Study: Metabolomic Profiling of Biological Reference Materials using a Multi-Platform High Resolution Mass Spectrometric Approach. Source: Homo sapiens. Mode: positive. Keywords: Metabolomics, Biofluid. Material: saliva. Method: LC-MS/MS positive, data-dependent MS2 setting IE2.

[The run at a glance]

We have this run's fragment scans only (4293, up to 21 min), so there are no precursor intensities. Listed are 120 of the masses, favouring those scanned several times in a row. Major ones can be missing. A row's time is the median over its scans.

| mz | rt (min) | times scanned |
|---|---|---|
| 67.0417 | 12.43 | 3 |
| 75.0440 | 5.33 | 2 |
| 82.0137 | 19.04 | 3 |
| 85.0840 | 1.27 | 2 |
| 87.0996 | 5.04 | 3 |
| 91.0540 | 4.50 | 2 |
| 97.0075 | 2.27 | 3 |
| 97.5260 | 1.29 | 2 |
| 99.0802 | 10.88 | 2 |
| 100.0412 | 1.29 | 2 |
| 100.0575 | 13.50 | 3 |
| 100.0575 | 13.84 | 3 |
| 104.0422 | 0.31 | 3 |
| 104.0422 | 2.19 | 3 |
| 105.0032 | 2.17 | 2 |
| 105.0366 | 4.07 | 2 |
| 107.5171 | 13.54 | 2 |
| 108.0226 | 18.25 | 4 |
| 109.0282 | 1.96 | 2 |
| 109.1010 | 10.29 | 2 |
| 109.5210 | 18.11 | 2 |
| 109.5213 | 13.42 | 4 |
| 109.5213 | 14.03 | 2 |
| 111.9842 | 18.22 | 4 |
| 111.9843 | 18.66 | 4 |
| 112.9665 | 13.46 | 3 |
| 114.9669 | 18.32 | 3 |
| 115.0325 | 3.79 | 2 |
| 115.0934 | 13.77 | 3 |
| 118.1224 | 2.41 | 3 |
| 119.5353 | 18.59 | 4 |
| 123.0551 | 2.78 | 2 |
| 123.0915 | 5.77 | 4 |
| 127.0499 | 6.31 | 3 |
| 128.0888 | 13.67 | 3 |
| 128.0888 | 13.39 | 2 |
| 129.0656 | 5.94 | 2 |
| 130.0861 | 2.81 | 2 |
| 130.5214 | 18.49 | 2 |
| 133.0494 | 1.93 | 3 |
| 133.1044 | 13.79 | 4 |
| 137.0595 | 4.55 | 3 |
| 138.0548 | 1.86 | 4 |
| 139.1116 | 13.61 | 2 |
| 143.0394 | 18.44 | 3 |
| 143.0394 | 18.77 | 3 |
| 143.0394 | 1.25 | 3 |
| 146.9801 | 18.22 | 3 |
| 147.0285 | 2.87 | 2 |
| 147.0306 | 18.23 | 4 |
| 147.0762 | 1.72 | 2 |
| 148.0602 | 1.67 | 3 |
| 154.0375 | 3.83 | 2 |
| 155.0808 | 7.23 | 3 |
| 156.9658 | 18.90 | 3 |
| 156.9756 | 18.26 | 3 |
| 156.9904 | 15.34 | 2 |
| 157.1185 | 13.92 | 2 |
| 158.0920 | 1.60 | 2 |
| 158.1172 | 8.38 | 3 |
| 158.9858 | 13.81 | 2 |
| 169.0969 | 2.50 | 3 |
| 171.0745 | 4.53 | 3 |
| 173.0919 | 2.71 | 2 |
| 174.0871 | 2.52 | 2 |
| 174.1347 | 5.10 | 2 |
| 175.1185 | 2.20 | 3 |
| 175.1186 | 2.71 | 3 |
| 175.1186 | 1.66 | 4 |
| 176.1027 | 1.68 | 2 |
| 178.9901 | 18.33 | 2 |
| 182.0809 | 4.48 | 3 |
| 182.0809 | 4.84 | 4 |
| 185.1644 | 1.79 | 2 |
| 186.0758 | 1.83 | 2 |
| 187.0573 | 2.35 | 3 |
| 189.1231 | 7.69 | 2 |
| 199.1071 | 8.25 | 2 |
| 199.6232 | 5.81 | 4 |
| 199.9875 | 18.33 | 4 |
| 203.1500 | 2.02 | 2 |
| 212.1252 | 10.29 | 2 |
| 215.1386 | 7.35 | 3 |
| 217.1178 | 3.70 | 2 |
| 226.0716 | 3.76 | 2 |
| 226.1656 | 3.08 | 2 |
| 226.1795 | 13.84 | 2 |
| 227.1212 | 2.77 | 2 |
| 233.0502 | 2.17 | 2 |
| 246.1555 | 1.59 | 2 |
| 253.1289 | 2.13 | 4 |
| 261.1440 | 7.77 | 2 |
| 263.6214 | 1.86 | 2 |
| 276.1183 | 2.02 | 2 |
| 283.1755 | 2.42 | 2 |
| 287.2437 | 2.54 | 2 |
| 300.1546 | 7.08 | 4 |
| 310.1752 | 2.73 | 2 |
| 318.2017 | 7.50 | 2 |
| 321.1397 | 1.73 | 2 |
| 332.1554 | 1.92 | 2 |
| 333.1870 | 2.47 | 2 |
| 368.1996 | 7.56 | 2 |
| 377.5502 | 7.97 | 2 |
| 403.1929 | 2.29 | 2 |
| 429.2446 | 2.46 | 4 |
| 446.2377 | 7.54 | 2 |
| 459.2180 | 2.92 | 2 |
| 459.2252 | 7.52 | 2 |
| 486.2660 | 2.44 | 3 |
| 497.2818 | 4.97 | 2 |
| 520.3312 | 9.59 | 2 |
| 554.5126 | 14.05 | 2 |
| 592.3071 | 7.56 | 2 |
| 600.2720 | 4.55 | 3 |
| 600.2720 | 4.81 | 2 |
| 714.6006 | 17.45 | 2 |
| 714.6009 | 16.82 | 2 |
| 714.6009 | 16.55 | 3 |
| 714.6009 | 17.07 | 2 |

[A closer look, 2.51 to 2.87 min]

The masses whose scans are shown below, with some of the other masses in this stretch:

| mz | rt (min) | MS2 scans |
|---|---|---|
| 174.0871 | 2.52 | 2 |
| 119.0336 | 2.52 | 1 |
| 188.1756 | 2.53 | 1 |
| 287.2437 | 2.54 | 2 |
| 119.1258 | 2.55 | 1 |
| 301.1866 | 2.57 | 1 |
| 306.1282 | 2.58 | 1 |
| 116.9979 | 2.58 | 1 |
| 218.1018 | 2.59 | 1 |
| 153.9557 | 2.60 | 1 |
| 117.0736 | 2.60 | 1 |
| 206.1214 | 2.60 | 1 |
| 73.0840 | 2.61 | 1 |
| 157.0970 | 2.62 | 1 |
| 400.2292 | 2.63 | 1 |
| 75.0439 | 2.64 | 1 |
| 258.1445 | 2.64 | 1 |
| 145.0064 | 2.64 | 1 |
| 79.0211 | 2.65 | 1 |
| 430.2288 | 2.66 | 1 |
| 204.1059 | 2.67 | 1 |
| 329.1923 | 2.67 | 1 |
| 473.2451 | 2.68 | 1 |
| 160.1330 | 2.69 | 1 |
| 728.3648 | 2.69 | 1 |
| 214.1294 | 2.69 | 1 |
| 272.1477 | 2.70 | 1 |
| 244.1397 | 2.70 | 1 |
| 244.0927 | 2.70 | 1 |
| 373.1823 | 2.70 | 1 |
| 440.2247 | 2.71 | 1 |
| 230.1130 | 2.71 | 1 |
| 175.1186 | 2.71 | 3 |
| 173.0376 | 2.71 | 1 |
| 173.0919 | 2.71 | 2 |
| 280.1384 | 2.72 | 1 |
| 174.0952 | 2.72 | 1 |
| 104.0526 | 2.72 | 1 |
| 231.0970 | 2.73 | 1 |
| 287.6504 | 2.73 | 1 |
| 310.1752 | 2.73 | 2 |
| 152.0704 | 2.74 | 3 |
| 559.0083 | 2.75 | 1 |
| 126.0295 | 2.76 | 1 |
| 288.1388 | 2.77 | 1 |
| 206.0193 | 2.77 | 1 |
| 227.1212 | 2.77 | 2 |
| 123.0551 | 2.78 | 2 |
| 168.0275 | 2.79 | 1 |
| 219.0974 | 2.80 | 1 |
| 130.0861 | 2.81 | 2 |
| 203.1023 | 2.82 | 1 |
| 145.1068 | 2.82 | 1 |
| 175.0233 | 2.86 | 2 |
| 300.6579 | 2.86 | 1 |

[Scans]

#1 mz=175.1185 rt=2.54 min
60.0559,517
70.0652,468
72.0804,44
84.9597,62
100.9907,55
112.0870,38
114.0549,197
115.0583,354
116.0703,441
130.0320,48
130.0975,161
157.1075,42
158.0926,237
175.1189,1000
C6H14N4O2, [M+H]+: Arginine or an isomer (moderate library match). N=C(N)NCCCC(N)C(=O)O. Belongs to Organic acids and derivatives > Carboxylic acids and derivatives.
Peak assignments: m/z 70.0652 C4H8N+ | m/z 72.0804 C4H10N+ | m/z 112.0870 C5H10N3+ (loss of CH5NO2) | m/z 116.0703 C5H10NO2+ (loss of CH5N3) | m/z 130.0975 C5H12N3O+ (loss of CH3NO) | m/z 157.1075 C6H13N4O+ (loss of H2O) | m/z 158.0926 C6H12N3O2+ (loss of NH3) | m/z 175.1189 C6H15N4O2+ (precursor)

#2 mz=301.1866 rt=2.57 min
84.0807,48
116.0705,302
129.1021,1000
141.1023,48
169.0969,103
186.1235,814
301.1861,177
[M+H]+ of C13H24N4O4; a weak lead is Gly-Lys-Pro, NCCCCC(NC(=O)CN)C(=O)N1CCCC1C(=O)O or something close to it. Likely class: Polypeptides.
Peak assignments: m/z 84.0807 C5H10N+ | m/z 116.0705 C5H10NO2+ | m/z 129.1021 C6H13N2O+ | m/z 141.1023 C7H13N2O+ | m/z 169.0969 C8H13N2O2+ | m/z 186.1235 C8H16N3O2+ | m/z 301.1861 C13H25N4O4+ (precursor)

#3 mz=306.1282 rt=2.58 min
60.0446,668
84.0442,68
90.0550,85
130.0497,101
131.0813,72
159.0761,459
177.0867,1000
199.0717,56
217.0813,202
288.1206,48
Ion C11H20N3O7+, likely [M+H]+ of C11H19N3O7; structure open. Likely class: Carboxylic acids and derivatives.
Peak assignments: m/z 60.0446 C2H6NO+ | m/z 84.0442 C4H6NO+ | m/z 90.0550 C3H8NO2+ | m/z 130.0497 C5H8NO3+ | m/z 131.0813 C5H11N2O2+ | m/z 159.0761 C6H11N2O3+ | m/z 177.0867 C6H13N2O4+ | m/z 199.0717 C8H11N2O4+ | m/z 217.0813 C8H13N2O5+ (loss of C3H7NO2)
Chance of each structure for C11H19N3O7 [M+H]+: CC(NC(=O)C(CO)NC(=O)CCC(N)C(=O)O)C(=O)O (in silico): 18% | not listed: 82%

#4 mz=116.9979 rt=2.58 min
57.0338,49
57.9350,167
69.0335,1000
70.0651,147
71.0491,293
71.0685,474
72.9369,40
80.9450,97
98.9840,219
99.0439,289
No confident match or formula.

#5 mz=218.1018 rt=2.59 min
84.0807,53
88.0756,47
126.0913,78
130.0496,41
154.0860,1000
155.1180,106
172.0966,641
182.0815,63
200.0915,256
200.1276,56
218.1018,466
Ion C9H16NO5+, likely [M+H]+ of C9H15NO5; structure open. Likely class: Carboxylic acids and derivatives.
Peak assignments: m/z 84.0807 C5H10N+ | m/z 88.0756 C4H10NO+ | m/z 126.0913 C7H12NO+ (loss of C2H4O4) | m/z 130.0496 C5H8NO3+ (loss of C4H8O2) | m/z 154.0860 C8H12NO2+ (loss of CH2O2 + H2O) | m/z 172.0966 C8H14NO3+ (loss of CH2O2) | m/z 182.0815 C9H12NO3+ (loss of 2 H2O) | m/z 200.0915 C9H14NO4+ (loss of H2O) | m/z 218.1018 C9H16NO5+ (precursor)
Chance of each structure for C9H15NO5 [M+H]+: CC(=O)C(C)NC(CCC(=O)O)C(=O)O (in silico): 18% | not listed: 82%

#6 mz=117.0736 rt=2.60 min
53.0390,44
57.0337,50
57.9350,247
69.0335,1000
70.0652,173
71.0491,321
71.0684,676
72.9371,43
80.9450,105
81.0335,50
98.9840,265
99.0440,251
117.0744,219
Tentative composition C5H10NO2+. What was isolated is the M+1 isotope of that ion.

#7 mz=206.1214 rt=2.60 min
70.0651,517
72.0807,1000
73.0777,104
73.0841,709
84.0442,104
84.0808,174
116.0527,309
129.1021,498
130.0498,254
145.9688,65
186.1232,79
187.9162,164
Tentative composition C8H17N2O4+. What was isolated is the M+1 isotope of that ion.

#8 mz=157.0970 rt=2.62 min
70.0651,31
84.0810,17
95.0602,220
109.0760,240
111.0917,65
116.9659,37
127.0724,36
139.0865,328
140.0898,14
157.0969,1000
Ion C7H13N2O2+, likely [M+H]+ of C7H12N2O2; structure open.
Peak assignments: m/z 70.0651 C4H8N+ (loss of C3H5NO2) | m/z 84.0810 C5H10N+ (loss of C2H3NO2) | m/z 95.0602 C5H7N2+ (loss of C2H6O2) | m/z 109.0760 C6H9N2+ (loss of CH4O2) | m/z 111.0917 C6H11N2+ (loss of CH2O2) | m/z 139.0865 C7H11N2O+ (loss of H2O) | m/z 157.0969 C7H13N2O2+ (precursor)
Chance of each structure for C7H12N2O2 [M+H]+: Cn1cncc1CC(O)CO (in silico): 12% | Cc1[nH]cnc1CC(O)CO (in silico): 3% | Cn1cnc(CC(O)CO)c1 (in silico): 3% | not listed: 82%

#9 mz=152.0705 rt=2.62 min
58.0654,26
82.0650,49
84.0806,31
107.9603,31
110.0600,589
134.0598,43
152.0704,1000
Composition C8H10NO2+; not identified further.
Peak assignments: m/z 82.0650 C5H8N+ (loss of C3H2O2) | m/z 110.0600 C6H8NO+ (loss of C2H2O) | m/z 134.0598 C8H8NO+ (loss of H2O) | m/z 152.0704 C8H10NO2+ (precursor)

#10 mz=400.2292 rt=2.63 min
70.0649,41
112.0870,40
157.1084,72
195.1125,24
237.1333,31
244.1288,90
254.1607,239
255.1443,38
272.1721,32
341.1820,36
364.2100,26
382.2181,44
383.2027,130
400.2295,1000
Ion C16H30N7O5+, likely [M+H]+ of C16H29N7O5; structure open. Likely class: Polypeptides.
Peak assignments: m/z 70.0649 C4H8N+ | m/z 112.0870 C5H10N3+ | m/z 157.1084 C6H13N4O+ | m/z 195.1125 C10H15N2O2+ | m/z 244.1288 C10H18N3O4+ | m/z 254.1607 C11H20N5O2+ | m/z 255.1443 C11H19N4O3+ | m/z 272.1721 C11H22N5O3+ | m/z 341.1820 C15H25N4O5+ (loss of CH5N3) | m/z 364.2100 C16H26N7O3+ (loss of 2 H2O) | m/z 382.2181 C16H28N7O4+ (loss of H2O) | m/z 383.2027 C16H27N6O5+ (loss of NH3) | m/z 400.2295 C16H30N7O5+ (precursor)
Chance of each structure for C16H29N7O5 [M+H]+: Arg-Pro-Gln, NC(=O)CCC(NC(=O)C1CCCN1C(=O)C(N)CCCN=C(N)N)C(=O)O: 49% | not listed: 51%

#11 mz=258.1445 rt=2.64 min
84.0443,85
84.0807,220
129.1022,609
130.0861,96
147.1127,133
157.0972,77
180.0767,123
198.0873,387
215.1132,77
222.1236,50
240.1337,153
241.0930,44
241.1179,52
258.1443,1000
Composition C11H20N3O4+; not identified further. Likely class: Carboxylic acids and derivatives.
Peak assignments: m/z 84.0443 C4H6NO+ | m/z 84.0807 C5H10N+ | m/z 129.1022 C6H13N2O+ | m/z 130.0861 C6H12NO2+ | m/z 147.1127 C6H15N2O2+ | m/z 157.0972 C7H13N2O2+ | m/z 180.0767 C8H10N3O2+ | m/z 198.0873 C8H12N3O3+ (loss of C3H8O) | m/z 222.1236 C11H16N3O2+ (loss of 2 H2O) | m/z 240.1337 C11H18N3O3+ (loss of H2O) | m/z 241.1179 C11H17N2O4+ (loss of NH3) | m/z 258.1443 C11H20N3O4+ (precursor)
Chance of each structure: H-Glu-Lys-OH, NCCCCC(NC(=O)C(N)CCC(=O)O)C(=O)O as [M+H-H2O]+: 9% | PyroGlu-Lys, NCCCCC(NC(=O)C1CCC(=O)N1)C(=O)O as [M+H]+: 6% | not listed: 85%

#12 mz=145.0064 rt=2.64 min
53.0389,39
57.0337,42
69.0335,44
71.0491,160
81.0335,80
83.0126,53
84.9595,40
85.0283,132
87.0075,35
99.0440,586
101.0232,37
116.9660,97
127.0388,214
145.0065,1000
Small ions: 85.0283 C4H5O2+, 83.0126 C4H3O2+, 81.0335 C5H5O+, 69.0335 C4H5O+, 57.0337 C3H5O+, 53.0389 C4H5+.

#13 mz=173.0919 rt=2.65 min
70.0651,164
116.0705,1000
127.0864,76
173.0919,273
Glycyl-L-proline, NCC(=O)N1CCCC1C(=O)O or a close isomer (C7H12N2O3, [M+H]+). Likely class: Carboxylic acids and derivatives.
Peak assignments: m/z 70.0651 C4H8N+ | m/z 116.0705 C5H10NO2+ (loss of C2H3NO) | m/z 127.0864 C6H11N2O+ (loss of CH2O2) | m/z 173.0919 C7H13N2O3+ (precursor)

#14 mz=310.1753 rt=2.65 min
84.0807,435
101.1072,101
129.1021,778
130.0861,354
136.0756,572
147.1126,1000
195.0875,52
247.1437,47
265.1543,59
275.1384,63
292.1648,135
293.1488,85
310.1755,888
[M+H]+ of C15H23N3O4; a weak lead is tyrosyllysine, NCCCCC(NC(=O)C(N)Cc1ccc(O)cc1)C(=O)O or something close to it. Likely class: Carboxylic acids and derivatives.
Peak assignments: m/z 84.0807 C5H10N+ | m/z 101.1072 C5H13N2+ | m/z 129.1021 C6H13N2O+ | m/z 130.0861 C6H12NO2+ | m/z 136.0756 C8H10NO+ | m/z 147.1126 C6H15N2O2+ | m/z 247.1437 C14H19N2O2+ (loss of CH5NO2) | m/z 265.1543 C14H21N2O3+ (loss of CH3NO) | m/z 275.1384 C15H19N2O3+ (loss of H2O + NH3) | m/z 292.1648 C15H22N3O3+ (loss of H2O) | m/z 293.1488 C15H21N2O4+ (loss of NH3) | m/z 310.1755 C15H24N3O4+ (precursor)

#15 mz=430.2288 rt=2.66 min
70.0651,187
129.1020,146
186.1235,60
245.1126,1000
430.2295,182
Ion C18H32N5O7+, likely [M+H]+ of C18H31N5O7; structure open. Likely class: Polypeptides.
Peak assignments: m/z 70.0651 C4H8N+ | m/z 129.1020 C6H13N2O+ | m/z 186.1235 C8H16N3O2+ | m/z 245.1126 C10H17N2O5+ | m/z 430.2295 C18H32N5O7+ (precursor)
Chance of each structure for C18H31N5O7 [M+H]+: NCCCCC(NC(=O)CN)C(=O)N1CCCC1C(=O)NC(CCC(=O)O)C(=O)O (in silico): 19% | not listed: 81%

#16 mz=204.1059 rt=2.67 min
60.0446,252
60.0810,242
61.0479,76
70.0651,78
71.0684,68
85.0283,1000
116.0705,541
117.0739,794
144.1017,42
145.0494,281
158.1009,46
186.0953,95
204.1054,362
[M+H]+ of C8H14N2O4; a weak lead is Ser-Pro, NC(CO)C(=O)N1CCCC1C(=O)O or something close to it. Likely class: Carboxylic acids and derivatives. What was isolated is the M+1 isotope of that ion.

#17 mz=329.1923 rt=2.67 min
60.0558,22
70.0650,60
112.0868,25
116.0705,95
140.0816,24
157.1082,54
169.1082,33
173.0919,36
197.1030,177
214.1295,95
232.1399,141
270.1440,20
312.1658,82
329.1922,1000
Ion C13H25N6O4+, likely [M+H]+ of C13H24N6O4; structure open. Likely class: Polypeptides.
Peak assignments: m/z 70.0650 C4H8N+ | m/z 112.0868 C5H10N3+ | m/z 116.0705 C5H10NO2+ | m/z 140.0816 C6H10N3O+ | m/z 157.1082 C6H13N4O+ | m/z 169.1082 C7H13N4O+ | m/z 173.0919 C7H13N2O3+ | m/z 197.1030 C8H13N4O2+ | m/z 214.1295 C8H16N5O2+ | m/z 232.1399 C8H18N5O3+ (loss of C5H7NO) | m/z 270.1440 C12H20N3O4+ (loss of CH5N3) | m/z 312.1658 C13H22N5O4+ (loss of NH3) | m/z 329.1922 C13H25N6O4+ (precursor)
Chance of each structure for C13H24N6O4 [M+H]+: Arg-Gly-Pro, NC(N)=NCCCC(N)C(=O)NCC(=O)N1CCCC1C(=O)O: 49% | not listed: 51%

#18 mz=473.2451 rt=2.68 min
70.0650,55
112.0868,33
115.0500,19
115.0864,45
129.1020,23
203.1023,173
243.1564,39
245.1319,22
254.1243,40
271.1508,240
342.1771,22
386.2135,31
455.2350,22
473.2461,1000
Tentative composition C18H33N8O7+.
Peak assignments: m/z 70.0650 C4H8N+ | m/z 112.0868 C5H10N3+ | m/z 115.0500 C4H7N2O2+ | m/z 115.0864 C5H11N2O+ | m/z 129.1020 C6H13N2O+ | m/z 203.1023 C8H15N2O4+ | m/z 243.1564 C9H19N6O2+ | m/z 254.1243 C10H16N5O3+ | m/z 271.1508 C10H19N6O3+ | m/z 342.1771 C14H24N5O5+ | m/z 386.2135 C15H28N7O5+ (loss of C3H5NO2) | m/z 455.2350 C18H31N8O6+ (loss of H2O) | m/z 473.2461 C18H33N8O7+ (precursor)
Chance of each structure for C18H32N8O7 [M+H]+: NCC(=O)NC(CCCN=C(N)N)C(=O)NCC(=O)NC(CO)C(=O)N1CCCC1C(=O)O: 6% | N=C(N)NCCCC(NC(=O)C(N)CC(N)=O)C(=O)N1CCCC1C(=O)NC(CO)C(=O)O (in silico): 6% | N=C(N)NCCCC(N)C(=O)NC(CC(N)=O)C(=O)N1CCCC1C(=O)NC(CO)C(=O)O (in silico): 3% | not listed: 85%

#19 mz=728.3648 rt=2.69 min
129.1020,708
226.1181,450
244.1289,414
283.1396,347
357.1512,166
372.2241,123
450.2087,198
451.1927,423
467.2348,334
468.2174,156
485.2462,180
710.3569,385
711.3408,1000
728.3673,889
Precursor loses NH3 to 711.3408. Small ions: 129.1020 C6H13N2O+.

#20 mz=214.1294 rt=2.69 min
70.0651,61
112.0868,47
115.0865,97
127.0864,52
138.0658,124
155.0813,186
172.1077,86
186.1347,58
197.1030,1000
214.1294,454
Composition C8H16N5O2+; not identified further.
Peak assignments: m/z 70.0651 C4H8N+ | m/z 112.0868 C5H10N3+ | m/z 115.0865 C5H11N2O+ (loss of C3H5N3O) | m/z 127.0864 C6H11N2O+ (loss of C2H5N3O) | m/z 138.0658 C6H8N3O+ (loss of C2H8N2O) | m/z 155.0813 C7H11N2O2+ (loss of CH5N3) | m/z 172.1077 C7H14N3O2+ (loss of CH2N2) | m/z 186.1347 C7H16N5O+ (loss of CO) | m/z 197.1030 C8H13N4O2+ (loss of NH3) | m/z 214.1294 C8H16N5O2+ (precursor)

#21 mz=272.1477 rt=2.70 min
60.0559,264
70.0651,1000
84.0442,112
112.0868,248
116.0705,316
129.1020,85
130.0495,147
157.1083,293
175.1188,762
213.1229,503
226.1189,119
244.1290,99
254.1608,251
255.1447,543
Small ions: 157.1083 C6H13N4O+, 130.0495 C5H8NO3+, 129.1020 C6H13N2O+, 116.0705 C5H10NO2+, 112.0868 C5H10N3+, 84.0442 C4H6NO+, 70.0651 C4H8N+. Often a marker: 70.0651 (proline immonium); isomers are possible.

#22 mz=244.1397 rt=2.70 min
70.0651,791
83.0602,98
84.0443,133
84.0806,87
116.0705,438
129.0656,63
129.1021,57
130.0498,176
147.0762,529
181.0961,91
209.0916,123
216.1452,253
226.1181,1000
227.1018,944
Composition C9H18N5O3+; not identified further. Likely class: Carboxylic acids and derivatives. A better scan would help confirm this.
Peak assignments: m/z 70.0651 C4H8N+ | m/z 83.0602 C4H7N2+ | m/z 84.0443 C4H6NO+ | m/z 84.0806 C5H10N+ | m/z 116.0705 C5H10NO2+ | m/z 129.0656 C5H9N2O2+ | m/z 129.1021 C6H13N2O+ | m/z 130.0498 C5H8NO3+ | m/z 147.0762 C5H11N2O3+ (loss of C4H7N3) | m/z 216.1452 C8H18N5O2+ (loss of CO)

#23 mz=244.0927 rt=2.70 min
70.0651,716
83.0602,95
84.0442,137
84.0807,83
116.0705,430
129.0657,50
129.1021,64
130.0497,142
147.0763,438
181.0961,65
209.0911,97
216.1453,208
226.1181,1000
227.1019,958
Tentative composition C9H14N3O5+. A better scan would help confirm this.

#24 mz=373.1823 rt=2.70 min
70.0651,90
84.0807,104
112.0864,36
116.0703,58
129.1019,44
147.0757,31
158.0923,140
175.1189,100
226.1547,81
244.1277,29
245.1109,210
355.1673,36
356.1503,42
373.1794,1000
Formula candidates: C14H25N6O6+ 0.18. Small ions: 158.0923 C6H12N3O2+, 147.0757 C5H11N2O3+, 129.1019 C6H13N2O+, 116.0703 C5H10NO2+, 112.0864 C5H10N3+, 84.0807 C5H10N+, 70.0651 C4H8N+. Often a marker: 84.0807 (lysine or pipecolate immonium), 70.0651 (proline immonium); isomers are possible.

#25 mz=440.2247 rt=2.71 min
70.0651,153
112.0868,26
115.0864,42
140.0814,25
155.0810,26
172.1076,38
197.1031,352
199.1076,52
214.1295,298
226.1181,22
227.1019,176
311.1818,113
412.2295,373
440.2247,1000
Precursor loses CO to 412.2295, C5H7NO3 to 311.1818. Small ions: 172.1076 C7H14N3O2+, 155.0810 C7H11N2O2+, 140.0814 C6H10N3O+, 115.0864 C5H11N2O+, 112.0868 C5H10N3+, 70.0651 C4H8N+. Often a marker: 70.0651 (proline immonium); isomers are possible.

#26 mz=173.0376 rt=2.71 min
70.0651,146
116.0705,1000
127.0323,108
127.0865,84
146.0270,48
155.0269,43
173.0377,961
Precursor loses CH2O2 to 127.0323. Small ions: 70.0651 C4H8N+.

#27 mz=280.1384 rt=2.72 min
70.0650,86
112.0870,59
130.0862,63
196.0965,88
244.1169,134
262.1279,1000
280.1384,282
Ion C11H22NO7+, likely [M+H]+ of C11H21NO7; structure open. Likely class: Carboxylic acids and derivatives.
Peak assignments: m/z 70.0650 C4H8N+ | m/z 130.0862 C6H12NO2+ | m/z 196.0965 C10H14NO3+ | m/z 244.1169 C11H18NO5+ (loss of 2 H2O) | m/z 262.1279 C11H20NO6+ (loss of H2O) | m/z 280.1384 C11H22NO7+ (precursor)
Chance of each structure for C11H21NO7 [M+H]+: CC(C)C(NCC(=O)C(O)C(O)C(O)CO)C(=O)O: 10% | N-(1-Deoxy-1-fructosyl)valine, CC(C)C(NCC1(O)OC(CO)C(O)C1O)C(=O)O: 8% | N-(1-deoxy-fructopyranos-1-yl)-valine betaine, CC(C)C(NCC1(O)OCC(O)C(O)C1O)C(=O)O: 8% | not listed: 74%

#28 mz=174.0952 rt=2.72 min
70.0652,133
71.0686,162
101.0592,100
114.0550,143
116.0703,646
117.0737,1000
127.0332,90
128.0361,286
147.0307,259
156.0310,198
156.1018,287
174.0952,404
Composition C7H13N2O3+; not identified further. What was isolated is the M+1 isotope of that ion.

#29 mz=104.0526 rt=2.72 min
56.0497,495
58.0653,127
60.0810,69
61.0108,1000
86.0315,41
Ion C4H10NS+, likely [M+H]+ of C4H9NS; structure open.
Peak assignments: m/z 56.0497 C3H6N+ (loss of CH4S) | m/z 58.0653 C3H8N+ (loss of CH2S) | m/z 60.0810 C3H10N+ (loss of CS) | m/z 61.0108 C2H5S+ (loss of C2H5N)
Chance of each structure for C4H9NS [M+H]+: CSCCC=N (in silico): 15% | 1-(methylsulfanylmethyl)aziridine, CSCN1CC1: 8% | N-(methylsulfanylmethyl)ethenamine, C=CNCSC: 7% | not listed: 70%

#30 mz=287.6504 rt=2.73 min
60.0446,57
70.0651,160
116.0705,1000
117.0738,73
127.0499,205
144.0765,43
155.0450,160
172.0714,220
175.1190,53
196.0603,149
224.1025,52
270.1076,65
Small ions: 70.0651 C4H8N+, 60.0446 C2H6NO+. Often a marker: 70.0651 (proline immonium); isomers are possible.

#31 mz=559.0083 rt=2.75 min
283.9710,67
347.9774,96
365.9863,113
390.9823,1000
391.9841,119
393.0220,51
Likely inorganic or metal-containing ion.

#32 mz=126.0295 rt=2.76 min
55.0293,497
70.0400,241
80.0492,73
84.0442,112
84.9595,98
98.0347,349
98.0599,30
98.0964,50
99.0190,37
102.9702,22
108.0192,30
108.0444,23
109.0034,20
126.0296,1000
Ion C4H4N3O2+, likely [M+H]+ of C4H3N3O2; structure open.
Peak assignments: m/z 55.0293 C2H3N2+ (loss of C2HNO2) | m/z 98.0347 C3H4N3O+ (loss of CO) | m/z 99.0190 C3H3N2O2+ (loss of HCN) | m/z 108.0192 C4H2N3O+ (loss of H2O) | m/z 109.0034 C4HN2O2+ (loss of NH3) | m/z 126.0296 C4H4N3O2+ (precursor)
Chance of each structure for C4H3N3O2 [M+H]+: 5-iminopyrimidine-2,4-dione, N=C1C=NC(=O)NC1=O: 11% | NC1=NC(=O)C(=O)N=C1 (in silico): 4% | O=c1[nH]c2conc2[nH]1 (in silico): 3% | 4,6-dihydroimidazo[4,5-d][1,3]oxazol-5-one, O=c1[nH]c2ncoc2[nH]1: 3% | not listed: 79%

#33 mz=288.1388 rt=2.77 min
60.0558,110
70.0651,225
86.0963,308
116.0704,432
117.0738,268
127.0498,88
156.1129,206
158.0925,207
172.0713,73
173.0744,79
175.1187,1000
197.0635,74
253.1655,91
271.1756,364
Small ions: 172.0713 C6H10N3O3+, 158.0925 C6H12N3O2+, 156.1129 C7H14N3O+, 127.0498 C5H7N2O2+, 116.0704 C5H10NO2+, 86.0963 C5H12N+, 70.0651 C4H8N+. Often a marker: 86.0963 (leucine or isoleucine immonium), 70.0651 (proline immonium); isomers are possible.

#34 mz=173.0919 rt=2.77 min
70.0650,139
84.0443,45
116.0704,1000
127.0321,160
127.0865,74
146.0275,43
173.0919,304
Likely Glycyl-L-proline, NCC(=O)N1CCCC1C(=O)O or a close isomer (C7H12N2O3, [M+H]+).
Peak assignments: m/z 70.0650 C4H8N+ | m/z 84.0443 C4H6NO+ (loss of C3H7NO2) | m/z 116.0704 C5H10NO2+ (loss of C2H3NO) | m/z 127.0865 C6H11N2O+ (loss of CH2O2) | m/z 173.0919 C7H13N2O3+ (precursor)

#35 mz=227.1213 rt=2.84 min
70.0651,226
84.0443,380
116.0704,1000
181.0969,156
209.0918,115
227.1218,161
Tentative composition C10H16N3O3+. What was isolated is the M+1 isotope of that ion.

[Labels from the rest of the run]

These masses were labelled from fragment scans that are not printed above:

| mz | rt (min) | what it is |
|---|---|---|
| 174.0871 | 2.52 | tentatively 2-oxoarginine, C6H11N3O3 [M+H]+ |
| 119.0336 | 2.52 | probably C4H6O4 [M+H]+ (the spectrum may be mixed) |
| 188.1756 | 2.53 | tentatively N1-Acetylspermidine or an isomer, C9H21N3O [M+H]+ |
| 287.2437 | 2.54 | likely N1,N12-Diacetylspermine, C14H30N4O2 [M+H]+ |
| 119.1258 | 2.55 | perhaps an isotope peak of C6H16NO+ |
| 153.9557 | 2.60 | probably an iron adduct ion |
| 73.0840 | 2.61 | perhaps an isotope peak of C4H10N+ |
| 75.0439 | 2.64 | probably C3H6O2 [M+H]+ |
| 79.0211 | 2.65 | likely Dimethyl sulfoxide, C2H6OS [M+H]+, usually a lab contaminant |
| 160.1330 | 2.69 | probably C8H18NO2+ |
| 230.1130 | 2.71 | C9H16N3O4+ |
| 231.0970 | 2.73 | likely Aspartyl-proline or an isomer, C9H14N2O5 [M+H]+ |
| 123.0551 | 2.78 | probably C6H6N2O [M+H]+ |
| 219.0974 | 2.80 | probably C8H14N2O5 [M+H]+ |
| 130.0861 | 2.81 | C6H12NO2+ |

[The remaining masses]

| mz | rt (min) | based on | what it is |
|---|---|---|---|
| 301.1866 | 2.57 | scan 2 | tentatively Gly-Lys-Pro or an isomer, C13H24N4O4 [M+H]+ |
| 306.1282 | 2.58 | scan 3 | probably C11H19N3O7 [M+H]+ |
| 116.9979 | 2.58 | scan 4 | unassigned |
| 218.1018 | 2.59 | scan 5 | probably C9H15NO5 [M+H]+ |
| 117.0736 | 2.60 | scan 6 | perhaps an isotope peak of C5H10NO2+ |
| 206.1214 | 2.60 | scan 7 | perhaps an isotope peak of C8H17N2O4+ |
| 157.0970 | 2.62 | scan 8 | probably C7H12N2O2 [M+H]+ |
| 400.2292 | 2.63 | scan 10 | probably C16H29N7O5 [M+H]+ |
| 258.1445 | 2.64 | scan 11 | C11H20N3O4+ |
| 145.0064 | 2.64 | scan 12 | unassigned |
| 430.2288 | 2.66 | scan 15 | probably C18H31N5O7 [M+H]+ |
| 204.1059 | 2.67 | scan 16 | perhaps an isotope peak of C8H15N2O4+ |
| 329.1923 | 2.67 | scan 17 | probably C13H24N6O4 [M+H]+ |
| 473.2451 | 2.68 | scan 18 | tentatively C18H33N8O7+ |
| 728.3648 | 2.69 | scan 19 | unassigned |
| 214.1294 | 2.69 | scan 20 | C8H16N5O2+ |
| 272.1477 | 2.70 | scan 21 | unassigned |
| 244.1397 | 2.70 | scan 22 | probably C9H18N5O3+ |
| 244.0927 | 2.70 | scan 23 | tentatively C9H14N3O5+ |
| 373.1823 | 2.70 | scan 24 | unassigned |
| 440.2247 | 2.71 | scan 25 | unassigned |
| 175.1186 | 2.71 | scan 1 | tentatively Arginine or an isomer, C6H14N4O2 [M+H]+ |
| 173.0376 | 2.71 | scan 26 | unassigned |
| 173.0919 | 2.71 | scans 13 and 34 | Glycyl-L-proline or an isomer, C7H12N2O3 [M+H]+ |
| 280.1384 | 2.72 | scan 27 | probably C11H21NO7 [M+H]+ |
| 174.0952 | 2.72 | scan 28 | perhaps an isotope peak of C7H13N2O3+ |
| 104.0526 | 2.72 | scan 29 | probably C4H9NS [M+H]+ |
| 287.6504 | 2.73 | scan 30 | unassigned |
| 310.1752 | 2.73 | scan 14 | tentatively tyrosyllysine or an isomer, C15H23N3O4 [M+H]+ |
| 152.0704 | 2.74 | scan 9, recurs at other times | C8H10NO2+ (perhaps background, or a peak's tail) |
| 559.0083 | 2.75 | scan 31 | probably an inorganic or metal-containing ion |
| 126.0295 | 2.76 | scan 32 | probably C4H3N3O2 [M+H]+ |
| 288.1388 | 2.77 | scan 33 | unassigned |
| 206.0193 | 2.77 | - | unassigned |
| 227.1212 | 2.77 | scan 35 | perhaps an isotope peak of C10H16N3O3+ |
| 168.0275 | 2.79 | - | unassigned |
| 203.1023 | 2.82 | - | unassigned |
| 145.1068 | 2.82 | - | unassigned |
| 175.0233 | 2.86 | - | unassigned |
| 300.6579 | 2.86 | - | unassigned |